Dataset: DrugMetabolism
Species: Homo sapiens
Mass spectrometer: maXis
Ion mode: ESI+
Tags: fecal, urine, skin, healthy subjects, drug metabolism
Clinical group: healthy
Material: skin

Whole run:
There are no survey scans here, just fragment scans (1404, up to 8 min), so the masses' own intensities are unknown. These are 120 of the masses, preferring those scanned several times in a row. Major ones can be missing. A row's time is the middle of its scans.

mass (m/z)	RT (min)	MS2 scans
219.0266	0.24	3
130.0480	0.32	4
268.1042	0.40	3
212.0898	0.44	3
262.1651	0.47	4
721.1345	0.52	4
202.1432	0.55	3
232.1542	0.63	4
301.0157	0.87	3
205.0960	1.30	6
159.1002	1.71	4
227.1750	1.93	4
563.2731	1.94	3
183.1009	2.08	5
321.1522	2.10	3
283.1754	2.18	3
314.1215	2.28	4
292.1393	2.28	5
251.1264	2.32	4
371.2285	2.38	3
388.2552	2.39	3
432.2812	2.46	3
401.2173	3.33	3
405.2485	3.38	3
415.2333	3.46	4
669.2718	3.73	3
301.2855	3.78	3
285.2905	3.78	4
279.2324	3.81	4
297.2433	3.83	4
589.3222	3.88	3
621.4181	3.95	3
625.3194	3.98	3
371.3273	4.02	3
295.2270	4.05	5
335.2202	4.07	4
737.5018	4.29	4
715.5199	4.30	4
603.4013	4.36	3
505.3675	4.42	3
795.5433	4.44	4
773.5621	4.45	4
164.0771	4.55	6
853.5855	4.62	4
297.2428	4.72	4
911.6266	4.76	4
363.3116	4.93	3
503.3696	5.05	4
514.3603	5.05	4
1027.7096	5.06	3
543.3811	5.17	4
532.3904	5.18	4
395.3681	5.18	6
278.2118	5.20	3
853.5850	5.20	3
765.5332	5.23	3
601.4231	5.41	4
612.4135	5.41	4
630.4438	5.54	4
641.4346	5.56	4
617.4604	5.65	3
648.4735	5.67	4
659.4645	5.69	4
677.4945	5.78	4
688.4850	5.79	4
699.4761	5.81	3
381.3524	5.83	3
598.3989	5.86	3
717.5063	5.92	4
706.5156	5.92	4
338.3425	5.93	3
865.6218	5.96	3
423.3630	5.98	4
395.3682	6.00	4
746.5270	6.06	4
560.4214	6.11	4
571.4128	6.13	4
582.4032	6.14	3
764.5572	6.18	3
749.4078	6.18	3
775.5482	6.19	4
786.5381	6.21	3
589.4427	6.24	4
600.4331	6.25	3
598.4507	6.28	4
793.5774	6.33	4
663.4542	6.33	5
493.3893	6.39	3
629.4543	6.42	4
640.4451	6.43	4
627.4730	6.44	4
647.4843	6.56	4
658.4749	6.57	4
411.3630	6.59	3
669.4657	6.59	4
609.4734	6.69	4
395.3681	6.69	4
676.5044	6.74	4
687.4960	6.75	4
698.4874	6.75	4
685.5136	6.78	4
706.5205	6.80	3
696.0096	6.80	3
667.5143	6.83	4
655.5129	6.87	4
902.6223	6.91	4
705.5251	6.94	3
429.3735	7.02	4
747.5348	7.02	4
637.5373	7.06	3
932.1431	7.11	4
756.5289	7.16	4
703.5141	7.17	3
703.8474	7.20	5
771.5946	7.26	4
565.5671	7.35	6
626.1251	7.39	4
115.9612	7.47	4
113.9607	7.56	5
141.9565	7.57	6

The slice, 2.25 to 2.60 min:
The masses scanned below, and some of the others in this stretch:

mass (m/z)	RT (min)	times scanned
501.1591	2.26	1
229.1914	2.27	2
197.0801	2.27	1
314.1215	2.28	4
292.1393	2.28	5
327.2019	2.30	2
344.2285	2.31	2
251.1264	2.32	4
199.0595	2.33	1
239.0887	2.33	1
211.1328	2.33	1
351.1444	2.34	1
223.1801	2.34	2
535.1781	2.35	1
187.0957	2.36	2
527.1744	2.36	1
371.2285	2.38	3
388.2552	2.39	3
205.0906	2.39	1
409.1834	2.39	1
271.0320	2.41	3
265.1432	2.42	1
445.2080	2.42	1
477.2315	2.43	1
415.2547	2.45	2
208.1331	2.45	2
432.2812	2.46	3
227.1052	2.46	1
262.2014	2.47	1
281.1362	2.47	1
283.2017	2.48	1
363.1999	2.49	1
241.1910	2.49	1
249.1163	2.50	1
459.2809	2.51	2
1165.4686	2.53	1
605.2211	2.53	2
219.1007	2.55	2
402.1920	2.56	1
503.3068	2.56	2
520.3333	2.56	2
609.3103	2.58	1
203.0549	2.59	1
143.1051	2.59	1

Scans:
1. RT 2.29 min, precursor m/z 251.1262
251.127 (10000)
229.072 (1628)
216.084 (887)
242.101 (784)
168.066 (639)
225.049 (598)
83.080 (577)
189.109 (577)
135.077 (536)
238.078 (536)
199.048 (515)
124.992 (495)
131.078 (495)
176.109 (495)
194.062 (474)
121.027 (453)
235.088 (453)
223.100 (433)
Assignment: Best ion formula, uncertain: C14H19O4+. May be an in-source fragment.

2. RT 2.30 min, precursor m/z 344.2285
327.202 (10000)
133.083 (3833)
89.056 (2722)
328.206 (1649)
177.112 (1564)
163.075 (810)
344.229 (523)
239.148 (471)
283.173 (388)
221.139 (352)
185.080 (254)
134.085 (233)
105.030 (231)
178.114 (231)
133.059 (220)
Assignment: [M+NH4]+ of C14H30O8; a weak lead is heptaethylene glycol, OCCOCCOCCOCCOCCOCCOCCO or something close to it. This ion alone may not settle the call.
Peak formulas, by exact mass:
344.229 = C14H34NO8+ (precursor)
327.202 = C14H31O8+
239.148 = C10H23O6+
177.112 = C8H17O4+
163.075 = C10H11O2+

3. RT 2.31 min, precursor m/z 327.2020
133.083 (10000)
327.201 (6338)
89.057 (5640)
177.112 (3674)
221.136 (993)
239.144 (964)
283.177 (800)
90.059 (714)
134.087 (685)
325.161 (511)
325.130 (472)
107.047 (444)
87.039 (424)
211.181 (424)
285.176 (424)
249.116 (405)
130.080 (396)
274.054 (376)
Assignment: Comes out with scan 2, and together they fit one molecule, C14H30O8, as [M+NH4]+ there and [M+H]+ here. The ion is then C14H31O8+.

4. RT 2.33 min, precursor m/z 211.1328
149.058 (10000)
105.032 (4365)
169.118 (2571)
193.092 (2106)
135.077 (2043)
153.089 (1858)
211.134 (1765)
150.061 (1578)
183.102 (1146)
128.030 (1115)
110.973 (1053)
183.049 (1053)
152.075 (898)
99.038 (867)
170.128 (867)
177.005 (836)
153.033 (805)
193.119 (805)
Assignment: C12H19O3+; most likely C12H18O3 as [M+H]+. No structure assigned. A better scan would help confirm this.
Peak formulas, by exact mass:
211.134 = C12H19O3+ (precursor)
183.102 = C10H15O3+
149.058 = C9H9O2+
105.032 = C7H5O+

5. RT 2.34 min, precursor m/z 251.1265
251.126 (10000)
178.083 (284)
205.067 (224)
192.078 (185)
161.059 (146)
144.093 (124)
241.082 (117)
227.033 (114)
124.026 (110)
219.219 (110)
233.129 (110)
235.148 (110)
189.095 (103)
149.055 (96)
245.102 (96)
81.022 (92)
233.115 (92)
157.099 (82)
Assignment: Best ion formula, uncertain: C12H20NaO4+. This ion alone may not settle the call.

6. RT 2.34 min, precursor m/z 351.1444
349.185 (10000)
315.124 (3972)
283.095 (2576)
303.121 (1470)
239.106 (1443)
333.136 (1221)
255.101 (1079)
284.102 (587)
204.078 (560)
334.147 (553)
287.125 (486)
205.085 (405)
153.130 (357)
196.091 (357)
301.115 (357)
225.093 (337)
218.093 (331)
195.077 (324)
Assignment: C18H23O7+; most likely C18H22O7 as [M+H]+. No structure assigned. A better scan would help confirm this.
Peak formulas, by exact mass:
333.136 = C18H21O6+
315.124 = C18H19O5+
303.121 = C17H19O5+
287.125 = C17H19O4+
283.095 = C17H15O4+
255.101 = C16H15O3+
239.106 = C16H15O2+
205.085 = C12H13O3+

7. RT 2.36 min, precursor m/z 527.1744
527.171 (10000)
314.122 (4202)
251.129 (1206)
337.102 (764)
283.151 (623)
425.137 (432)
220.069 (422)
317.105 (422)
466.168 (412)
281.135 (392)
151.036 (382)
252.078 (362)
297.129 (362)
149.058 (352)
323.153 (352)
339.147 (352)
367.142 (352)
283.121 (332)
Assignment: Best ion formula, uncertain: C22H32NaO13+. This ion alone may not settle the call.
Peak formulas, by exact mass:
527.171 = C22H32NaO13+ (precursor)
425.137 = C18H26NaO10+
339.147 = C17H23O7+
317.105 = C10H21O11+
297.129 = C13H22NaO6+
251.129 = C14H19O4+
151.036 = C6H8NaO3+

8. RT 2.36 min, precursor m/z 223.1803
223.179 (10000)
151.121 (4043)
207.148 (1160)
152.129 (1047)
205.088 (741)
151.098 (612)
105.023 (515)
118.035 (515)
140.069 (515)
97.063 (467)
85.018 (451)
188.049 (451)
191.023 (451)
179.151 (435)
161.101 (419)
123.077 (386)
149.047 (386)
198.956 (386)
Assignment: Tentative formulas, best first: C13H23N2O+, score 0.28. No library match.

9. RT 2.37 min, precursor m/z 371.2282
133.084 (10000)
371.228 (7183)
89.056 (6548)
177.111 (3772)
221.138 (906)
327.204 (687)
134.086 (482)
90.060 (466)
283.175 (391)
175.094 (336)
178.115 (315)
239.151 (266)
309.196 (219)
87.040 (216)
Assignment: Composition C16H35O9+; not identified further. A better scan would help confirm this. Much of the strong signal is not assigned to this ion.

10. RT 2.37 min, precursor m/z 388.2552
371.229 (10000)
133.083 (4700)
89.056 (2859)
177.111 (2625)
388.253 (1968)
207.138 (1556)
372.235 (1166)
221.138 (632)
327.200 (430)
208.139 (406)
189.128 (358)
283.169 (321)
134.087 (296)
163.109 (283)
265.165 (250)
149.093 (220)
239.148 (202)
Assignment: Best ion formula, uncertain: C16H38NO9+. This ion alone may not settle the call.
Peak formulas, by exact mass:
388.253 = C16H38NO9+ (precursor)
371.229 = C16H35O9+
327.200 = C14H31O8+
207.138 = C13H19O2+
177.111 = C8H17O4+

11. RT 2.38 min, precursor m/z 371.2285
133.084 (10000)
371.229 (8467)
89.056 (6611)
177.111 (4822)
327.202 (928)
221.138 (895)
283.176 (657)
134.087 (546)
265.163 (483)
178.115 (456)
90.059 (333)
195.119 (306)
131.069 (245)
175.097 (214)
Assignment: Composition C16H35O9+; not identified further. A better scan would help confirm this. Much of the strong signal is not assigned to this ion.

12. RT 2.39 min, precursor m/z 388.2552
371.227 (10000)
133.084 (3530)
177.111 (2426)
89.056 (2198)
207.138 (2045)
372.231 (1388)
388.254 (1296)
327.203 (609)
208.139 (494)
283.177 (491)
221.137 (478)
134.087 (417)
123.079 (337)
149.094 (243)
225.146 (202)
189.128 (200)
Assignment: Likely Octaethylene glycol, OCCOCCOCCOCCOCCOCCOCCOCCO (C16H34O9, [M+NH4]+).
Peak formulas, by exact mass:
388.254 = C16H38NO9+ (precursor)
371.227 = C16H35O9+
327.203 = C14H31O8+ (*OCCOCCOCCOCCOCCOCCOCCO)
207.138 = C13H19O2+
177.111 = C8H17O4+ (*CCOCCOCCOCCO)
133.084 = C6H13O3+ (*CCOCCOCCO)
Candidates for C16H34O9 [M+NH4]+, with the chance of each:
Octaethylene glycol, OCCOCCOCCOCCOCCOCCOCCOCCO, p=0.86
not listed, p=0.14

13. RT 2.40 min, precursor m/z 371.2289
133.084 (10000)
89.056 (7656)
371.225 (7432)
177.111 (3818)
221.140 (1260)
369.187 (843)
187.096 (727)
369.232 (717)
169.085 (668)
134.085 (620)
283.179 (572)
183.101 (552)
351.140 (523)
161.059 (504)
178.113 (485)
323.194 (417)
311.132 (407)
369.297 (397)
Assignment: Appears at about the same time as scan 12, and together they fit one molecule, C16H34O9, as [M+NH4]+ there and [M+H]+ here. Likely Octaethylene glycol, OCCOCCOCCOCCOCCOCCOCCOCCO (C16H34O9, [M+H]+).
Peak formulas, by exact mass:
371.225 = C16H35O9+ (precursor)
221.140 = C10H21O5+ (*CCOCCOCCOCCOCCO)
187.096 = C9H15O4+
183.101 = C10H15O3+
177.111 = C8H17O4+ (*CCOCCOCCOCCO)
169.085 = C9H13O3+
161.059 = C10H9O2+
133.084 = C6H13O3+ (*CCOCCOCCO)
Candidates for C16H34O9 [M+H]+, with the chance of each:
Octaethylene glycol, OCCOCCOCCOCCOCCOCCOCCOCCO, p=0.81
not listed, p=0.19

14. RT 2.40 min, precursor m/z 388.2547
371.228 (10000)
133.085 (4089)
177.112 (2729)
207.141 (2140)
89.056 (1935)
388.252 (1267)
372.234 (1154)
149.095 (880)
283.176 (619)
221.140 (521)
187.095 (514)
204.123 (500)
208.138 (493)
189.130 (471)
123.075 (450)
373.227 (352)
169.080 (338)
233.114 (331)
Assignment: Best ion formula, uncertain: C16H38NO9+. This ion alone may not settle the call.
Peak formulas, by exact mass:
388.252 = C16H38NO9+ (precursor)
371.228 = C16H35O9+
283.176 = C12H27O7+
204.123 = C9H18NO4+
187.095 = C9H15O4+
177.112 = C8H17O4+
149.095 = C10H13O+
133.085 = C6H13O3+

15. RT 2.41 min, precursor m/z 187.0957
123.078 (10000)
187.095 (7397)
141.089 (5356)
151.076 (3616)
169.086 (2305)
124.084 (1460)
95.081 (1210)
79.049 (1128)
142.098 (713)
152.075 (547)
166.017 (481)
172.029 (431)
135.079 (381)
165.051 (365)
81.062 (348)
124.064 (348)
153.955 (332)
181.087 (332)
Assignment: C9H15O4+; most likely C9H14O4 as [M+H]+. No structure assigned.

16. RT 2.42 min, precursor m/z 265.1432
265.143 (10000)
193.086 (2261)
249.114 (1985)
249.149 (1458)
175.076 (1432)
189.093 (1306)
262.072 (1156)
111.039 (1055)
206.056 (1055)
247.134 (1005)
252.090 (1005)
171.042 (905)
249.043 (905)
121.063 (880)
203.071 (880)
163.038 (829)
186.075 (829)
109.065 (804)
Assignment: Composition C15H21O4+; not identified further.

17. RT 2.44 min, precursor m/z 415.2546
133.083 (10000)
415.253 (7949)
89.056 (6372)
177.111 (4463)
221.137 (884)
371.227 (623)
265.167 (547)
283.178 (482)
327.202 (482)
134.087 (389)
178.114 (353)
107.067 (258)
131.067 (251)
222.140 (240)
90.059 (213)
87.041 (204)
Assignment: Composition C18H39O10+; not identified further. A better scan would help confirm this. Much of the strong signal is not assigned to this ion.

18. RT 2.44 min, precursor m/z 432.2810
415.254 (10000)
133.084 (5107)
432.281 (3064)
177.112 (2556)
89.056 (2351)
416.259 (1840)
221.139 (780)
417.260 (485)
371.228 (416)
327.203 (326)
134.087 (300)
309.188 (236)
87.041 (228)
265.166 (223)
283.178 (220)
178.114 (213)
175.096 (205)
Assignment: Likely Nonaethylene glycol, OCCOCCOCCOCCOCCOCCOCCOCCOCCO (C18H38O10, [M+NH4]+).
Peak formulas, by exact mass:
432.281 = C18H42NO10+ (precursor)
415.254 = C18H39O10+
371.228 = C16H35O9+ (*OCCOCCOCCOCCOCCOCCOCCOCCO)
221.139 = C10H21O5+ (*CCOCCOCCOCCOCCO)
177.112 = C8H17O4+ (*CCOCCOCCOCCO)
Candidates for C18H38O10 [M+NH4]+, with the chance of each:
Nonaethylene glycol, OCCOCCOCCOCCOCCOCCOCCOCCOCCO, p=0.87
not listed, p=0.13

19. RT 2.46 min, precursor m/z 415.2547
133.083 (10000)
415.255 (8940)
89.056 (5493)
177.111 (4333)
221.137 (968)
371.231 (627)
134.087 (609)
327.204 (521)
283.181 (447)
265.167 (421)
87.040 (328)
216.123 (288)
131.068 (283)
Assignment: Comes out with scan 18, and the two masses fit one molecule, C18H38O10, as [M+NH4]+ there and [M+H]+ here. That would make the ion C18H39O10+.

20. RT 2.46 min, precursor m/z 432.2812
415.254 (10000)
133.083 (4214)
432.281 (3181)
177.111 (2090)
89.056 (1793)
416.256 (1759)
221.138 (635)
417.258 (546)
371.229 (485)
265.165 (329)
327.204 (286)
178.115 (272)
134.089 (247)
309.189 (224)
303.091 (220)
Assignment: Tentatively Nonaethylene glycol, OCCOCCOCCOCCOCCOCCOCCOCCOCCO (C18H38O10, [M+NH4]+). This ion alone may not settle the call.
Peak formulas, by exact mass:
432.281 = C18H42NO10+ (precursor)
415.254 = C18H39O10+
371.229 = C16H35O9+
221.138 = C10H21O5+
177.111 = C8H17O4+

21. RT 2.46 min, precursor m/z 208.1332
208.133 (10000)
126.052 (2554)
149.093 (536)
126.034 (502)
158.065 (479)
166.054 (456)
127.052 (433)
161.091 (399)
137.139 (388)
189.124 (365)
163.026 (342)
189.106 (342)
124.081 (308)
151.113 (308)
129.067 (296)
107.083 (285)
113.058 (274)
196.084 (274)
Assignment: Best ion formula, uncertain: C12H18NO2+.

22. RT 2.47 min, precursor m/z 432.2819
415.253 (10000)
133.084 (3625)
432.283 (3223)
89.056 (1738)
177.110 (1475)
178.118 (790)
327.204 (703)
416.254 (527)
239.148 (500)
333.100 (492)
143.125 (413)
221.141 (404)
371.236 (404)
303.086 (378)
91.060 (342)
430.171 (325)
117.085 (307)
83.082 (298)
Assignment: Likely Nonaethylene glycol, OCCOCCOCCOCCOCCOCCOCCOCCOCCO (C18H38O10, [M+NH4]+).
Peak formulas, by exact mass:
432.283 = C18H42NO10+ (precursor)
415.253 = C18H39O10+
239.148 = C10H23O6+ (*OCCOCCOCCOCCOCCO)
177.110 = C8H17O4+ (*CCOCCOCCOCCO)
133.084 = C6H13O3+ (*CCOCCOCCO)
Candidates for C18H38O10 [M+NH4]+, with the chance of each:
Nonaethylene glycol, OCCOCCOCCOCCOCCOCCOCCOCCOCCO, p=0.82
not listed, p=0.18

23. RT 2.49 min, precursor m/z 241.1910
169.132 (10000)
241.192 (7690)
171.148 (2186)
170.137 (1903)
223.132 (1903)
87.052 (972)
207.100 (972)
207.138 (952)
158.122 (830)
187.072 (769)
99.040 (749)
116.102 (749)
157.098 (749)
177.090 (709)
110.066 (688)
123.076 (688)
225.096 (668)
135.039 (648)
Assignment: Tentative formulas, best first: C13H25N2O2+, score 0.09. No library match.

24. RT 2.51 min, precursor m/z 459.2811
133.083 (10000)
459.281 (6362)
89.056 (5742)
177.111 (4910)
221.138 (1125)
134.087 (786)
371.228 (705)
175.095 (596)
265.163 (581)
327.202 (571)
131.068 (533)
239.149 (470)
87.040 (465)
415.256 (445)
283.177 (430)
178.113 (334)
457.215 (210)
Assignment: Composition C20H43O11+; not identified further. A better scan would help confirm this. Much of the strong signal is not assigned to this ion.

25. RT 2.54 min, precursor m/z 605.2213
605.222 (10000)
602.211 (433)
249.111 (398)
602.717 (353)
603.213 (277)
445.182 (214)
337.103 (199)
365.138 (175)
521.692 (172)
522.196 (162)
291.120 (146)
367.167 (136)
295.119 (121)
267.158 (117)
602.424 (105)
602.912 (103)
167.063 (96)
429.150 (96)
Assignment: Best ion formula, uncertain: C28H38NaO13+.
Peak formulas, by exact mass:
605.222 = C28H38NaO13+ (precursor)
367.167 = C26H23O2+
337.103 = C18H18NaO5+
295.119 = C15H19O6+

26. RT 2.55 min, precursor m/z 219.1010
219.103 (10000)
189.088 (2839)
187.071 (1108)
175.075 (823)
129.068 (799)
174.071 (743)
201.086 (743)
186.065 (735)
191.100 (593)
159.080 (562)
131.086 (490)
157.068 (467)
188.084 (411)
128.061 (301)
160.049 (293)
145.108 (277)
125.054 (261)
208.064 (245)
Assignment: Composition C13H15O3+; not identified further.

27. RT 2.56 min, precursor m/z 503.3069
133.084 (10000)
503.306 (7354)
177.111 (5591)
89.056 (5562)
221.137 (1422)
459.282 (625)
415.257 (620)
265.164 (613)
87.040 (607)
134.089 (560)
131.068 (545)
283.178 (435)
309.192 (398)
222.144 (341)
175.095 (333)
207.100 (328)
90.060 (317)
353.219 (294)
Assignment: undecaethylene glycol, OCCOCCOCCOCCOCCOCCOCCOCCOCCOCCOCCO; C22H46O12, [M+H]+. No standard was run. Much of the strong signal is not assigned to this ion.

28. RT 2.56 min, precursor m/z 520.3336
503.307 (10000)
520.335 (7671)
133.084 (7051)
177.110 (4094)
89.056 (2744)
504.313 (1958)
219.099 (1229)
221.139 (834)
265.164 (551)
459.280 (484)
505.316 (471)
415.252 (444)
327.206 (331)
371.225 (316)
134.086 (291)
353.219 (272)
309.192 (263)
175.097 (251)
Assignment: Elutes with scan 27, and together they fit one molecule, C22H46O12, as [M+H]+ there and [M+NH4]+ here. Likely undecaethylene glycol, OCCOCCOCCOCCOCCOCCOCCOCCOCCOCCOCCO (C22H46O12, [M+NH4]+).
Peak formulas, by exact mass:
520.335 = C22H50NO12+ (precursor)
503.307 = C22H47O12+
459.280 = C20H43O11+ (*OCCOCCOCCOCCOCCOCCOCCOCCOCCOCCO)
415.252 = C18H39O10+ (*OCCOCCOCCOCCOCCOCCOCCOCCOCCO)
265.164 = C12H25O6+ (*CCOCCOCCOCCOCCOCCO)
221.139 = C10H21O5+ (*CCOCCOCCOCCOCCO)
219.099 = C13H15O3+
177.110 = C8H17O4+ (*CCOCCOCCOCCO)
Candidates for C22H46O12 [M+NH4]+, with the chance of each:
undecaethylene glycol, OCCOCCOCCOCCOCCOCCOCCOCCOCCOCCOCCO, p=0.86
not listed, p=0.14

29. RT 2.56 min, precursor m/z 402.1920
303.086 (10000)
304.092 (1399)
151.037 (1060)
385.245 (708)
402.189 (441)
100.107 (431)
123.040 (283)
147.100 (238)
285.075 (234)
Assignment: Tentative formulas, best first: C22H28NO6+, score 0.42. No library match.

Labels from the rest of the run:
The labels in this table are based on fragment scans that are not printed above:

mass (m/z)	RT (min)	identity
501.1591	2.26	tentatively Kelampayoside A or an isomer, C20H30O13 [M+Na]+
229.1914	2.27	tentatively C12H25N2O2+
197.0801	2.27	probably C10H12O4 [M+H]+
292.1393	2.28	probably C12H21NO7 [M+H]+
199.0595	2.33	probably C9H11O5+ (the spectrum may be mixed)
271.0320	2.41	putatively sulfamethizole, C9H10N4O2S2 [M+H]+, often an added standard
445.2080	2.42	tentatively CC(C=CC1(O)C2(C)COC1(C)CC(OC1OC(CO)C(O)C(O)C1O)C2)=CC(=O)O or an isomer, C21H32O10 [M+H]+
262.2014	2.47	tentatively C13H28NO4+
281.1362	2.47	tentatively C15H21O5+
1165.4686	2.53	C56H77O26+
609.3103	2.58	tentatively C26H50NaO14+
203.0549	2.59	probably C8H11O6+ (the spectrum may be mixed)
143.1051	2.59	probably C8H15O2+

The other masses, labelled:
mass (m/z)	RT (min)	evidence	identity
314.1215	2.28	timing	probably [M+Na]+ of the molecule that gives 292.1393 (C12H21NO7)
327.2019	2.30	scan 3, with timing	probably [M+H]+ of the molecule that gives 344.2285 (tentatively heptaethylene glycol or an isomer), usually a lab contaminant
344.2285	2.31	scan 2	tentatively heptaethylene glycol or an isomer, C14H30O8 [M+NH4]+, usually a lab contaminant
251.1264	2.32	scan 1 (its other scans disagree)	tentatively C14H19O4+
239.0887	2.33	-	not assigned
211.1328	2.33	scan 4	probably C12H18O3 [M+H]+
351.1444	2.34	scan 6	probably C18H22O7 [M+H]+
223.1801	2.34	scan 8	not assigned
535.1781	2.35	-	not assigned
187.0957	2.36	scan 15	probably C9H14O4 [M+H]+
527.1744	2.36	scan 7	tentatively C22H32NaO13+
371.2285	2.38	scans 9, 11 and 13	likely Octaethylene glycol, C16H34O9 [M+H]+, usually a lab contaminant
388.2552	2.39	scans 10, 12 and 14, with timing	probably [M+NH4]+ of the molecule that gives 371.2285 (likely Octaethylene glycol), usually a lab contaminant
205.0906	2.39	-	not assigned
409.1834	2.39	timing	probably [M+K]+ of the molecule that gives 371.2285 (likely Octaethylene glycol), usually a lab contaminant
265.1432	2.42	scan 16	probably C15H21O4+
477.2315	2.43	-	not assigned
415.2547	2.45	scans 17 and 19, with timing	probably [M+H]+ of the molecule that gives 432.2812 (likely Nonaethylene glycol), usually a lab contaminant
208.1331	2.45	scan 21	tentatively C12H18NO2+
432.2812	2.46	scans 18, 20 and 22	likely Nonaethylene glycol, C18H38O10 [M+NH4]+, usually a lab contaminant
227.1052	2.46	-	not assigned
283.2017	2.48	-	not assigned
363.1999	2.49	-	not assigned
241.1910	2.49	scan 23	not assigned
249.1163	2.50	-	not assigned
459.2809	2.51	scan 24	probably C20H43O11+ (the spectrum may be mixed), in a PEG-type series, so probably a contaminant
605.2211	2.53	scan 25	tentatively C28H38NaO13+
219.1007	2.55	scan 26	probably C13H15O3+
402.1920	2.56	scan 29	not assigned
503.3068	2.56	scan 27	likely undecaethylene glycol, C22H46O12 [M+H]+ (the spectrum may be mixed), usually a lab contaminant
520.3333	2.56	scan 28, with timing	probably [M+NH4]+ of the molecule that gives 503.3068 (likely undecaethylene glycol), usually a lab contaminant

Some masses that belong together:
- At 2.28 min, 2 masses probably come from one molecule, C12H21NO7: 292.1393 [M+H]+ and 314.1215 [M+Na]+.
- At 2.31 min, 2 masses probably come from one molecule, tentatively heptaethylene glycol or an isomer (C14H30O8), usually a lab contaminant: 344.2285 [M+NH4]+ and 327.2019 [M+H]+.
- At 2.38 min, 3 masses probably come from one molecule, likely Octaethylene glycol (C16H34O9), usually a lab contaminant: 371.2285 [M+H]+, 388.2552 [M+NH4]+ and 409.1834 [M+K]+.
- At 2.46 min, 2 masses probably come from one molecule, likely Nonaethylene glycol (C18H38O10), usually a lab contaminant: 432.2812 [M+NH4]+ and 415.2547 [M+H]+.
- At 2.56 min, 2 masses probably come from one molecule, likely undecaethylene glycol (C22H46O12), usually a lab contaminant: 503.3068 [M+H]+ and 520.3333 [M+NH4]+.